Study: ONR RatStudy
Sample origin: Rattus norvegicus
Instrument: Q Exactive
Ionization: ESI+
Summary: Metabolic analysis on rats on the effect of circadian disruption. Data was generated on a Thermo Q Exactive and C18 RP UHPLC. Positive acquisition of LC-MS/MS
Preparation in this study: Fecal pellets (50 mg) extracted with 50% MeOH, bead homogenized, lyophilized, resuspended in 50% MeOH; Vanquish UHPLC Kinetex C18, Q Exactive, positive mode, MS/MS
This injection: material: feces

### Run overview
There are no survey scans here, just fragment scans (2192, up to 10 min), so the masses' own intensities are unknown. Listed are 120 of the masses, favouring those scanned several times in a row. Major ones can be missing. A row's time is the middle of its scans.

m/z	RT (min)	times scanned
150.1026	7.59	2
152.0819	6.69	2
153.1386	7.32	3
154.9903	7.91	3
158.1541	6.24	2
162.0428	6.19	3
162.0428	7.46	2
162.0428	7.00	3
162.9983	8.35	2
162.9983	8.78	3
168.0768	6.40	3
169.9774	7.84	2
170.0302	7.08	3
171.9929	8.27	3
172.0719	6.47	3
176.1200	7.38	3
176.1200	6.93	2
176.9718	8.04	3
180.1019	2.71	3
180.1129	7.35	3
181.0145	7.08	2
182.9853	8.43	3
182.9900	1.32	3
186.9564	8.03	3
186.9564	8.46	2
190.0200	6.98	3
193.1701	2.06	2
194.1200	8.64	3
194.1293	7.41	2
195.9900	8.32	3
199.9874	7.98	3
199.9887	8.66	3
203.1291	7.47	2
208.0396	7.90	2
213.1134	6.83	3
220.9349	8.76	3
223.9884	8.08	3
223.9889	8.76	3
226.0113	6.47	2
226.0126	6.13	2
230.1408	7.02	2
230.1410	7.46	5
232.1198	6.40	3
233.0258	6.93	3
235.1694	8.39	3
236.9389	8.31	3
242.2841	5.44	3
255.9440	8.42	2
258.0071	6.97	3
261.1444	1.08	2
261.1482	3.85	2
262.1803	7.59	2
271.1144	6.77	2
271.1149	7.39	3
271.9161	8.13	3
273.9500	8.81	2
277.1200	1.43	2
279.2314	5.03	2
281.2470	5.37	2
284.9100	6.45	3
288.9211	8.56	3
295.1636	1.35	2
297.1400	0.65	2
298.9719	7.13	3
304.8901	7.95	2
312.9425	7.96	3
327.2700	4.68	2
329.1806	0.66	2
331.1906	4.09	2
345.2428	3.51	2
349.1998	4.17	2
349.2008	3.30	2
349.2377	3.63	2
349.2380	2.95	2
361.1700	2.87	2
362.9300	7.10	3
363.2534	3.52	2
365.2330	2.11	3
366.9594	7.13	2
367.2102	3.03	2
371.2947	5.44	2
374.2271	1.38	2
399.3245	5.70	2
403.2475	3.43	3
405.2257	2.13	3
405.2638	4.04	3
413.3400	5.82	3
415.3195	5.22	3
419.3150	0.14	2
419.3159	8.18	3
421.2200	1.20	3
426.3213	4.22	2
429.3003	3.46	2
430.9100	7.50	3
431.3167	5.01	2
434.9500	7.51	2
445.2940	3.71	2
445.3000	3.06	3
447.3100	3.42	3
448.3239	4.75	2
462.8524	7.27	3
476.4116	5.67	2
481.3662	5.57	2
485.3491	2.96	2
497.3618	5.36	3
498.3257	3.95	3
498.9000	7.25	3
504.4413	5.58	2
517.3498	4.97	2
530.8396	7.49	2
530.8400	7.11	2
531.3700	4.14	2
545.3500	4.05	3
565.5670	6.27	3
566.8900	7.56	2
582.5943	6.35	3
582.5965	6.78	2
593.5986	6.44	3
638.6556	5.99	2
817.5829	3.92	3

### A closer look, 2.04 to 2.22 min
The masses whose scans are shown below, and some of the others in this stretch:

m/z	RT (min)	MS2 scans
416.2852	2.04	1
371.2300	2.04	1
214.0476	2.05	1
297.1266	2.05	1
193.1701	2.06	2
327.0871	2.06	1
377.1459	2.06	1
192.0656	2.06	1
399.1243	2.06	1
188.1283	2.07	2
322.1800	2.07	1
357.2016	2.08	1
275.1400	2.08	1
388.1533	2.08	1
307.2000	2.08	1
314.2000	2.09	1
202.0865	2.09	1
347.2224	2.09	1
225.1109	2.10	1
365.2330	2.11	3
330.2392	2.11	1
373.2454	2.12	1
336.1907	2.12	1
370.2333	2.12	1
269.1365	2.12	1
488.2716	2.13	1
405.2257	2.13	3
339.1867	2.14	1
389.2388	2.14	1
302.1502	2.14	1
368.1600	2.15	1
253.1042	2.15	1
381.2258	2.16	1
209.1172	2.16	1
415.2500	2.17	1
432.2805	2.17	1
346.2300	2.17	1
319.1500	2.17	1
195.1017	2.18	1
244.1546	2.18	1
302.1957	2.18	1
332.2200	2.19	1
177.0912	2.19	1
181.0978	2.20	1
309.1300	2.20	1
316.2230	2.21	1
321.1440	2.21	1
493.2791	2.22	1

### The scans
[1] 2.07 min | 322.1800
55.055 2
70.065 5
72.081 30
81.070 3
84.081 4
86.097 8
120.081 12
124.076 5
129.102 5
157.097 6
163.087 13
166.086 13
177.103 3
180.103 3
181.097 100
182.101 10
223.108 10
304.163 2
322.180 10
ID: By mass alone: 120.081 C8H10N+, 86.097 C5H12N+, 72.081 C4H10N+.

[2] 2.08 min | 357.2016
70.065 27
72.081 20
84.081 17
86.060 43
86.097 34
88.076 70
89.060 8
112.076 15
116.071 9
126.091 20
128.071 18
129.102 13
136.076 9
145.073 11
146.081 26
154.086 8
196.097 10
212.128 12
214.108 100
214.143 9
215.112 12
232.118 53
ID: Tentative composition C17H29N2O6+. Another ion of the same compound would help confirm this. (p = 0.57).
Annotated peaks:
  232.118 = C10H18NO5+
  214.143 = C11H20NO3+
  214.108 = C10H16NO4+
  212.128 = C11H18NO3+
  196.097 = C10H14NO3+
  154.086 = C8H12NO2+
  146.081 = C6H12NO3+
  136.076 = C8H10NO+
  129.102 = C6H13N2O+
  128.071 = C6H10NO2+
  126.091 = C7H12NO+
  116.071 = C5H10NO2+
  112.076 = C6H10NO+
  89.060 = C4H9O2+
  88.076 = C4H10NO+
  86.097 = C5H12N+
  86.060 = C4H8NO+
  84.081 = C5H10N+
  72.081 = C4H10N+
  70.065 = C4H8N+

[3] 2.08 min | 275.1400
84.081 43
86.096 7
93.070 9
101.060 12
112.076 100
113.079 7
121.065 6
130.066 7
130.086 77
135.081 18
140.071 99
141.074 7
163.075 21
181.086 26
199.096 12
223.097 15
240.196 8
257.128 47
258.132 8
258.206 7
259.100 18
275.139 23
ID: Tentative formulas, best first: C15H19N2O3+, score 0.85. Top candidate: [M+H]+ of C15H18N2O3. If C15H19N2O3+: assigned product ions: 257.128 C15H17N2O2+, 181.086 C10H13O3+, 163.075 C10H11O2+, 140.071 C7H10NO2+, 135.081 C9H11O+, 130.086 C6H12NO2+, 130.066 C9H8N+, 121.065 C8H9O+, 112.076 C6H10NO+, 101.060 C5H9O2+, 93.070 C7H9+, 86.096 C5H12N+, 84.081 C5H10N+. Neutral losses: H2O to 257.128.

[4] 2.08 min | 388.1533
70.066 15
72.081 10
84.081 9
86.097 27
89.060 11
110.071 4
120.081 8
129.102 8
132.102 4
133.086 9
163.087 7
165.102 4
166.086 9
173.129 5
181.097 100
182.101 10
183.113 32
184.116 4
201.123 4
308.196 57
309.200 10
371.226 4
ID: Tentative formulas, best first: C16H26N3O6S+, score 0.14. Neutral losses: SO3 to 308.196. By mass alone: 120.081 C8H10N+, 89.060 C4H9O2+, 86.097 C5H12N+, 84.081 C5H10N+, 72.081 C4H10N+, 70.066 C4H8N+.

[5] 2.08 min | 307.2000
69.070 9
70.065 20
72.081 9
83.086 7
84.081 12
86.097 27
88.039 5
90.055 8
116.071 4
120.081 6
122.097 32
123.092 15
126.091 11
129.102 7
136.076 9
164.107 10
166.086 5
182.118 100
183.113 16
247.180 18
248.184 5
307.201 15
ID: Tentative composition C17H27N2O3+. A better scan would help confirm this. (p = 0.76).
Annotated peaks:
  307.201 = C17H27N2O3+ (precursor)
  247.180 = C15H23N2O+ (loss of C2H4O2)
  183.113 = C9H15N2O2+
  182.118 = C10H16NO2+
  166.086 = C9H12NO2+
  164.107 = C10H14NO+
  136.076 = C8H10NO+
  129.102 = C6H13N2O+
  126.091 = C7H12NO+
  123.092 = C7H11N2+
  122.097 = C8H12N+
  120.081 = C8H10N+
  116.071 = C5H10NO2+
  90.055 = C3H8NO2+
  88.039 = C3H6NO2+
  86.097 = C5H12N+
  84.081 = C5H10N+
  83.086 = C6H11+
  72.081 = C4H10N+
  70.065 = C4H8N+
  69.070 = C5H9+

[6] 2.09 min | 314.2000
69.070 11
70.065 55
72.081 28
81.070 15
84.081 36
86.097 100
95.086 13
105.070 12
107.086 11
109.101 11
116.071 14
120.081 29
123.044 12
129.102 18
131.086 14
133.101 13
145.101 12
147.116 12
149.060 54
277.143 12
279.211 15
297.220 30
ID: By mass alone: 147.116 C11H15+, 133.101 C10H13+, 120.081 C8H10N+, 109.101 C8H13+, 107.086 C8H11+, 105.070 C8H9+, 95.086 C7H11+, 86.097 C5H12N+, 84.081 C5H10N+, 81.070 C6H9+, 72.081 C4H10N+, 70.065 C4H8N+, 69.070 C5H9+.

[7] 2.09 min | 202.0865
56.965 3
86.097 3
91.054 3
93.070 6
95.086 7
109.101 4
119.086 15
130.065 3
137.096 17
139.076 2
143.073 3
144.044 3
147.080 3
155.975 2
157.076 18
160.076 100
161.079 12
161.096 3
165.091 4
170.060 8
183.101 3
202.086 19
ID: Tentative composition C12H12NO2+. A better scan would help confirm this. (p = 0.78).
Annotated peaks:
  202.086 = C12H12NO2+ (precursor)
  170.060 = C11H8NO+ (loss of CH4O)
  160.076 = C10H10NO+ (loss of C2H2O)
  119.086 = C9H11+ (loss of C3HNO2)
  93.070 = C7H9+

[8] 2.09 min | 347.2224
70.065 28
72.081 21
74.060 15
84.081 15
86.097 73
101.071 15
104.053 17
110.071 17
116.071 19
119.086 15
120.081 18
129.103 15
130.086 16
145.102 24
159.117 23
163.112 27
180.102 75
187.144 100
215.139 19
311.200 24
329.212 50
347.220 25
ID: Neutral losses: H2O to 329.212, 2 H2O to 311.200. By mass alone: 159.117 C12H15+, 145.102 C11H13+, 120.081 C8H10N+, 119.086 C9H11+, 116.071 C5H10NO2+, 101.071 C4H9N2O+, 86.097 C5H12N+, 84.081 C5H10N+, 74.060 C3H8NO+, 72.081 C4H10N+, 70.065 C4H8N+.

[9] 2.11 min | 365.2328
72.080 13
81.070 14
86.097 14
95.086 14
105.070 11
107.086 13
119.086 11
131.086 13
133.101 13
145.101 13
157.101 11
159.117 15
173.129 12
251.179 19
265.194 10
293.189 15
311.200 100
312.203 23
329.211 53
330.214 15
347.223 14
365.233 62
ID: Neutral losses: H2O to 347.223, 2 H2O to 329.211, 3 H2O to 311.200. By mass alone: 159.117 C12H15+, 157.101 C12H13+, 145.101 C11H13+, 133.101 C10H13+, 131.086 C10H11+, 119.086 C9H11+, 107.086 C8H11+, 105.070 C8H9+, 95.086 C7H11+, 86.097 C5H12N+, 81.070 C6H9+, 72.080 C4H10N+.

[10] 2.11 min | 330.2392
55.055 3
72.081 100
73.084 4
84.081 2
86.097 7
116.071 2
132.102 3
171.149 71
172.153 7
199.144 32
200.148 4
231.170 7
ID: C16H32N3O4+; most likely C16H31N3O4 as [M+H]+. No structure assigned. (p = 0.99).
Ranked candidates for C16H31N3O4 [M+H]+:
  Val-Val-Leu, CC(C)CC(NC(=O)C(NC(=O)C(N)C(C)C)C(C)C)C(=O)O (0.29)
  Val-Val-Ile, CCC(C)C(NC(=O)C(NC(=O)C(N)C(C)C)C(C)C)C(=O)O (0.18)
  something else (0.53)
Annotated peaks:
  231.170 = C11H23N2O3+ (loss of C5H9NO)
  199.144 = C10H19N2O2+
  171.149 = C9H19N2O+
  86.097 = C5H12N+
  72.081 = C4H10N+

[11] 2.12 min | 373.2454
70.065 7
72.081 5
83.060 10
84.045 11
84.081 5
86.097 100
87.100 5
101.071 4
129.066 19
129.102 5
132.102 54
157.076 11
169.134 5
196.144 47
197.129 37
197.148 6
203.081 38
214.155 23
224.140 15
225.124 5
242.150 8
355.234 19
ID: C17H33N4O5+; most likely C17H32N4O5 as [M+H]+. No structure assigned. (p = 0.97).
Ranked candidates for C17H32N4O5 [M+H]+:
  Gln-Ile-Leu, CCC(C)C(NC(=O)C(N)CCC(N)=O)C(=O)NC(CC(C)C)C(=O)O (0.08)
  Gln-Leu-Ile, CCC(C)C(NC(=O)C(CC(C)C)NC(=O)C(N)CCC(N)=O)C(=O)O (0.05)
  Gln-Leu-Leu, CC(C)CC(NC(=O)C(CC(C)C)NC(=O)C(N)CCC(N)=O)C(=O)O (0.05)
  something else (0.82)
Annotated peaks:
  355.234 = C17H31N4O4+ (loss of H2O)
  242.150 = C11H20N3O3+
  225.124 = C11H17N2O3+
  224.140 = C11H18N3O2+
  214.155 = C10H20N3O2+
  203.081 = C11H11N2O2+
  197.129 = C10H17N2O2+
  196.144 = C10H18N3O+
  169.134 = C9H17N2O+
  157.076 = C10H9N2+
  132.102 = C6H14NO2+
  129.102 = C6H13N2O+
  129.066 = C5H9N2O2+
  101.071 = C4H9N2O+
  86.097 = C5H12N+
  84.081 = C5H10N+
  84.045 = C4H6NO+
  83.060 = C4H7N2+
  72.081 = C4H10N+
  70.065 = C4H8N+

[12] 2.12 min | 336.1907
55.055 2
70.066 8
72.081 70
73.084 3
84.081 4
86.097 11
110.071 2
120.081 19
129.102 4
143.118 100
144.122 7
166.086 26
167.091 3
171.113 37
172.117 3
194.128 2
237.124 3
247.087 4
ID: Tentatively Ala-Val-Phe, CC(N)C(=O)NC(C(=O)NC(Cc1ccccc1)C(=O)O)C(C)C or a related isomer (C17H25N3O4, [M+H]+). (p = 0.53). Likely class: Polypeptides.
Ranked candidates for C17H25N3O4 [M+H]+:
  Ala-Val-Phe, CC(N)C(=O)NC(C(=O)NC(Cc1ccccc1)C(=O)O)C(C)C (0.25)
  Val-Ala-Phe, CC(NC(=O)C(N)C(C)C)C(=O)NC(Cc1ccccc1)C(=O)O (0.07)
  something else (0.68)
Annotated peaks:
  171.113 = C8H15N2O2+
  166.086 = C9H12NO2+
  143.118 = C7H15N2O+
  120.081 = C8H10N+
  86.097 = C5H12N+
  84.081 = C5H10N+
  72.081 = C4H10N+
  70.066 = C4H8N+

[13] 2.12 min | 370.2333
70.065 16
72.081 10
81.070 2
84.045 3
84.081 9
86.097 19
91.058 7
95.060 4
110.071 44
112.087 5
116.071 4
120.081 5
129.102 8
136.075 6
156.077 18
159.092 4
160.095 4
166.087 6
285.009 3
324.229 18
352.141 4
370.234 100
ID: Tentative composition C18H32N3O5+. A better scan would help confirm this. (p = 0.82).
Annotated peaks:
  370.234 = C18H32N3O5+ (precursor)
  324.229 = C17H30N3O3+ (loss of CH2O2)
  166.087 = C9H12NO2+
  159.092 = C10H11N2+
  156.077 = C6H10N3O2+
  136.075 = C8H10NO+
  129.102 = C6H13N2O+
  120.081 = C8H10N+
  116.071 = C5H10NO2+
  112.087 = C5H10N3+
  110.071 = C5H8N3+
  95.060 = C5H7N2+
  86.097 = C5H12N+
  84.081 = C5H10N+
  84.045 = C4H6NO+
  81.070 = C6H9+
  72.081 = C4H10N+
  70.065 = C4H8N+

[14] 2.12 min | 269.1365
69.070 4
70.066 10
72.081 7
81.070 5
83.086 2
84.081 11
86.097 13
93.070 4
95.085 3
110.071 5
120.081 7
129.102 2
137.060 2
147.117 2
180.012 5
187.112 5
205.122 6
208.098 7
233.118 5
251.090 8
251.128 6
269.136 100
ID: By mass alone: 147.117 C11H15+, 120.081 C8H10N+, 95.085 C7H11+, 93.070 C7H9+, 86.097 C5H12N+, 84.081 C5H10N+, 83.086 C6H11+, 81.070 C6H9+, 72.081 C4H10N+, 70.066 C4H8N+, 69.070 C5H9+.

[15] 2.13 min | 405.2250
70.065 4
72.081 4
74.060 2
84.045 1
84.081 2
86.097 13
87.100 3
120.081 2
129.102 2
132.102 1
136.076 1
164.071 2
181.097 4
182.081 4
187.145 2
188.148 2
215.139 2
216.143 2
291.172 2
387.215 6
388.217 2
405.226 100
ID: Tentative formulas, best first: C18H33N2O8+, score 0.27. Neutral losses: H2O to 387.215. By mass alone: 120.081 C8H10N+, 86.097 C5H12N+, 84.081 C5H10N+, 84.045 C4H6NO+, 74.060 C3H8NO+, 72.081 C4H10N+, 70.065 C4H8N+.

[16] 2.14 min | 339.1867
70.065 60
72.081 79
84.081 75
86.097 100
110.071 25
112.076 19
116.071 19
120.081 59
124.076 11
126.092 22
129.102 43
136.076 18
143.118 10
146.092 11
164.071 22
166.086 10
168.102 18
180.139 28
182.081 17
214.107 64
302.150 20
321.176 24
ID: Tentative formulas, best first: C12H27N4O7+, score 0.24. Neutral losses: H2O to 321.176. By mass alone: 120.081 C8H10N+, 116.071 C5H10NO2+, 86.097 C5H12N+, 84.081 C5H10N+, 72.081 C4H10N+, 70.065 C4H8N+.

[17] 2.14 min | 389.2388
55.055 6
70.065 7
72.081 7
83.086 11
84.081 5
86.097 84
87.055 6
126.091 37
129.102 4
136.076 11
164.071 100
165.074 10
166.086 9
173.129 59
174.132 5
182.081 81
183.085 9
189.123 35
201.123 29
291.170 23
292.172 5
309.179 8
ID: C17H33N4O6+; most likely C17H32N4O6 as [M+H]+. No structure assigned. A better scan would help confirm this. (p = 0.91).
Ranked candidates for C17H32N4O6 [M+H]+:
  CC(C)CC(NC(=O)C(N)CO)C(=O)NC(CC(C)C)C(=O)NCC(=O)O (in silico) (0.11)
  something else (0.89)
Annotated peaks:
  309.179 = C16H25N2O4+
  291.170 = C16H23N2O3+
  201.123 = C9H17N2O3+
  189.123 = C8H17N2O3+
  182.081 = C9H12NO3+
  173.129 = C8H17N2O2+
  166.086 = C9H12NO2+
  164.071 = C9H10NO2+
  136.076 = C8H10NO+
  129.102 = C6H13N2O+
  126.091 = C7H12NO+
  87.055 = C3H7N2O+
  86.097 = C5H12N+
  84.081 = C5H10N+
  83.086 = C6H11+
  72.081 = C4H10N+
  70.065 = C4H8N+
  55.055 = C4H7+

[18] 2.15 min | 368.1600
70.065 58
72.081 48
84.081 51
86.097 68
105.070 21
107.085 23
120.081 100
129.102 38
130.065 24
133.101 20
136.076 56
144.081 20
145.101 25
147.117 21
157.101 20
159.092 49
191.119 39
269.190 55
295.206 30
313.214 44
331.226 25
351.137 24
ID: Tentative composition C20H22N3O4+. (p = 0.61).
Annotated peaks:
  191.119 = C11H15N2O+
  159.092 = C10H11N2+
  157.101 = C12H13+
  147.117 = C11H15+
  145.101 = C11H13+
  144.081 = C10H10N+
  136.076 = C8H10NO+
  133.101 = C10H13+
  130.065 = C9H8N+
  129.102 = C6H13N2O+
  120.081 = C8H10N+
  107.085 = C8H11+
  105.070 = C8H9+
  86.097 = C5H12N+
  84.081 = C5H10N+
  72.081 = C4H10N+
  70.065 = C4H8N+

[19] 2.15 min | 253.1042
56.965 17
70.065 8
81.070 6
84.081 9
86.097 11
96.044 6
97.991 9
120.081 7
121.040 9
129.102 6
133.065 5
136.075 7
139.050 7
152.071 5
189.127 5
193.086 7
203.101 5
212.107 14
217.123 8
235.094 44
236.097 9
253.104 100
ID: Neutral losses: H2O to 235.094. By mass alone: 120.081 C8H10N+, 81.070 C6H9+.

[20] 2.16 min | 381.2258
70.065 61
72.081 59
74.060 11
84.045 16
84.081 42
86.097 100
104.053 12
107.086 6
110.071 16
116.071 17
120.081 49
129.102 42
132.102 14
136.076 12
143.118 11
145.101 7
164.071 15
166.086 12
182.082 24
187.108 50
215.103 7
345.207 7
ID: By mass alone: 145.101 C11H13+, 120.081 C8H10N+, 116.071 C5H10NO2+, 107.086 C8H11+, 86.097 C5H12N+, 84.081 C5H10N+, 84.045 C4H6NO+, 74.060 C3H8NO+, 72.081 C4H10N+, 70.065 C4H8N+.

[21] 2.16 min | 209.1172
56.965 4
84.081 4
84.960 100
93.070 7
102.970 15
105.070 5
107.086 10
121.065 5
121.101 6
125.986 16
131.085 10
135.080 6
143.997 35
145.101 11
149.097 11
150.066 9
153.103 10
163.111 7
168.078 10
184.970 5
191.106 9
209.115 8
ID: Tentative composition C12H17O3+. Much of the strong signal is not assigned to this ion.

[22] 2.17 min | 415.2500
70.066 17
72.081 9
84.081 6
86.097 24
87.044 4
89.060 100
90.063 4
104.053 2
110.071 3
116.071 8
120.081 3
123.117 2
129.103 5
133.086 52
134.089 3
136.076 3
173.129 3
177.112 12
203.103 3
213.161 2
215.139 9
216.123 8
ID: By mass alone: 116.071 C5H10NO2+, 89.060 C4H9O2+, 86.097 C5H12N+, 84.081 C5H10N+, 72.081 C4H10N+, 70.066 C4H8N+.

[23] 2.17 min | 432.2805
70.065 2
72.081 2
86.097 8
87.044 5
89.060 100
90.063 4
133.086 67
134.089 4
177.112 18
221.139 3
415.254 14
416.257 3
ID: [M+NH4]+ of C18H38O10, probably Nonaethylene glycol, OCCOCCOCCOCCOCCOCCOCCOCCOCCO. (p = 0.87).
Ranked candidates for C18H38O10 [M+NH4]+:
  Nonaethylene glycol, OCCOCCOCCOCCOCCOCCOCCOCCOCCO (0.87)
  something else (0.13)
Annotated peaks:
  415.254 = C18H39O10+ (loss of NH3)
  177.112 = C8H17O4+ (*CCOCCOCCOCCO)
  133.086 = C6H13O3+ (*CCOCCOCCO)
  89.060 = C4H9O2+ (*CCOCCO)
  87.044 = C4H7O2+

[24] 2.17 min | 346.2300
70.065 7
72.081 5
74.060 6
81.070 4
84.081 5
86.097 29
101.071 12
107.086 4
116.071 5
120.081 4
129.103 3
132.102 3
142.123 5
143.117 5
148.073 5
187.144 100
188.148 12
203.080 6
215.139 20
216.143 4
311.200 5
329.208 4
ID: By mass alone: 101.071 C4H9N2O+, 86.097 C5H12N+, 84.081 C5H10N+, 74.060 C3H8NO+, 70.065 C4H8N+.

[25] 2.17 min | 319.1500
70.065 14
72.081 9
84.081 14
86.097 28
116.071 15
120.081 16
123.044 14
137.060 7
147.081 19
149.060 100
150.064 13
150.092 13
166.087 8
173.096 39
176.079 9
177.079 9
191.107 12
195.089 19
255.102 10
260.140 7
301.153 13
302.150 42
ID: Neutral losses: C8H13NO5 to 116.071. By mass alone: 120.081 C8H10N+, 116.071 C5H10NO2+, 86.097 C5H12N+, 84.081 C5H10N+, 72.081 C4H10N+, 70.065 C4H8N+.

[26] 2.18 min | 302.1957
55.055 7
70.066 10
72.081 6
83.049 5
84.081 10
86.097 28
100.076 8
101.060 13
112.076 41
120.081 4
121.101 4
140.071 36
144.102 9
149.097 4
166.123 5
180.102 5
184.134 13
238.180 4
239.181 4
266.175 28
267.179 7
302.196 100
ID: C15H28NO5+; most likely C15H27NO5 as [M+H]+. No structure assigned. A better scan would help confirm this. (p = 0.83).
Annotated peaks:
  302.196 = C15H28NO5+ (precursor)
  266.175 = C15H24NO3+ (loss of 2 H2O)
  238.180 = C14H24NO2+ (loss of CH2O2 + H2O)
  184.134 = C10H18NO2+
  166.123 = C10H16NO+
  149.097 = C10H13O+
  144.102 = C7H14NO2+
  140.071 = C7H10NO2+
  121.101 = C9H13+
  120.081 = C8H10N+
  112.076 = C6H10NO+
  101.060 = C5H9O2+
  100.076 = C5H10NO+
  86.097 = C5H12N+
  84.081 = C5H10N+
  83.049 = C5H7O+
  72.081 = C4H10N+
  70.066 = C4H8N+
  55.055 = C4H7+

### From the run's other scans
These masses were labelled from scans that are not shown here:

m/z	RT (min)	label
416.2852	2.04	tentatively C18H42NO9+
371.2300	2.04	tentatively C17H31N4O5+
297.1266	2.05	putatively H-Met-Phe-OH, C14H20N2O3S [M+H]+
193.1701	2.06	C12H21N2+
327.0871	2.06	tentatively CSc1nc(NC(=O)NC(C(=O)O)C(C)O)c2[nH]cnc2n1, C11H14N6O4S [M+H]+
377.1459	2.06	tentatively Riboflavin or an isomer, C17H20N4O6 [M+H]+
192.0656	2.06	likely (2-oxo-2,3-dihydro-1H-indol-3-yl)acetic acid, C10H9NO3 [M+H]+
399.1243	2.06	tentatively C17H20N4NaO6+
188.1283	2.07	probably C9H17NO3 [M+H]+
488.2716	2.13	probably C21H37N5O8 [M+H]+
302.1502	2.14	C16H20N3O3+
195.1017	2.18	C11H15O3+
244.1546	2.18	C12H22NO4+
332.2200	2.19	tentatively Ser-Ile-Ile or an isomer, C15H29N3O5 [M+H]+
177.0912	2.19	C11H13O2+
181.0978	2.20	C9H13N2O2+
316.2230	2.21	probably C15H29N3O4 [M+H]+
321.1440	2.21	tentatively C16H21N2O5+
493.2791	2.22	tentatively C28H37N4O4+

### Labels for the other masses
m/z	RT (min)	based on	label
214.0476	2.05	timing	probably [M+Na]+ of the molecule that gives 192.0656 (likely (2-oxo-2,3-dihydro-1H-indol-3-yl)acetic acid)
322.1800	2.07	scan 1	unlabelled
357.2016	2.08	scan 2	tentatively C17H29N2O6+
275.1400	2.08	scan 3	unlabelled
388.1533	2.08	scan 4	unlabelled
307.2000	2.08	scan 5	tentatively C17H27N2O3+
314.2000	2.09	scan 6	unlabelled
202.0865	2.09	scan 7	tentatively C12H12NO2+
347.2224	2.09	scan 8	unlabelled
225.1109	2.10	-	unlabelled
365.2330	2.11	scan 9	unlabelled
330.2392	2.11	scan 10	probably C16H31N3O4 [M+H]+
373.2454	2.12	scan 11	probably C17H32N4O5 [M+H]+
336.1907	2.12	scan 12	tentatively Ala-Val-Phe or an isomer, C17H25N3O4 [M+H]+
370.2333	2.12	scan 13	tentatively C18H32N3O5+
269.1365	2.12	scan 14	unlabelled
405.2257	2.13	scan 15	unlabelled
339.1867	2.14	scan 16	unlabelled
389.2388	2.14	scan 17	probably C17H32N4O6 [M+H]+
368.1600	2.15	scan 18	tentatively C20H22N3O4+
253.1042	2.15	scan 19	unlabelled
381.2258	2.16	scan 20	unlabelled
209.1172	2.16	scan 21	tentatively C12H17O3+ (the spectrum may be mixed)
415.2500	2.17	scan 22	unlabelled
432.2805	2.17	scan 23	likely Nonaethylene glycol, C18H38O10 [M+NH4]+, usually a lab contaminant
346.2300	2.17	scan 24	unlabelled
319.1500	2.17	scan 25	unlabelled
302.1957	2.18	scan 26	probably C15H27NO5 [M+H]+
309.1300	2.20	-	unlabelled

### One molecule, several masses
- At 2.06 min, 2 masses probably come from one molecule, likely (2-oxo-2,3-dihydro-1H-indol-3-yl)acetic acid (C10H9NO3): 192.0656 [M+H]+ and 214.0476 [M+Na]+.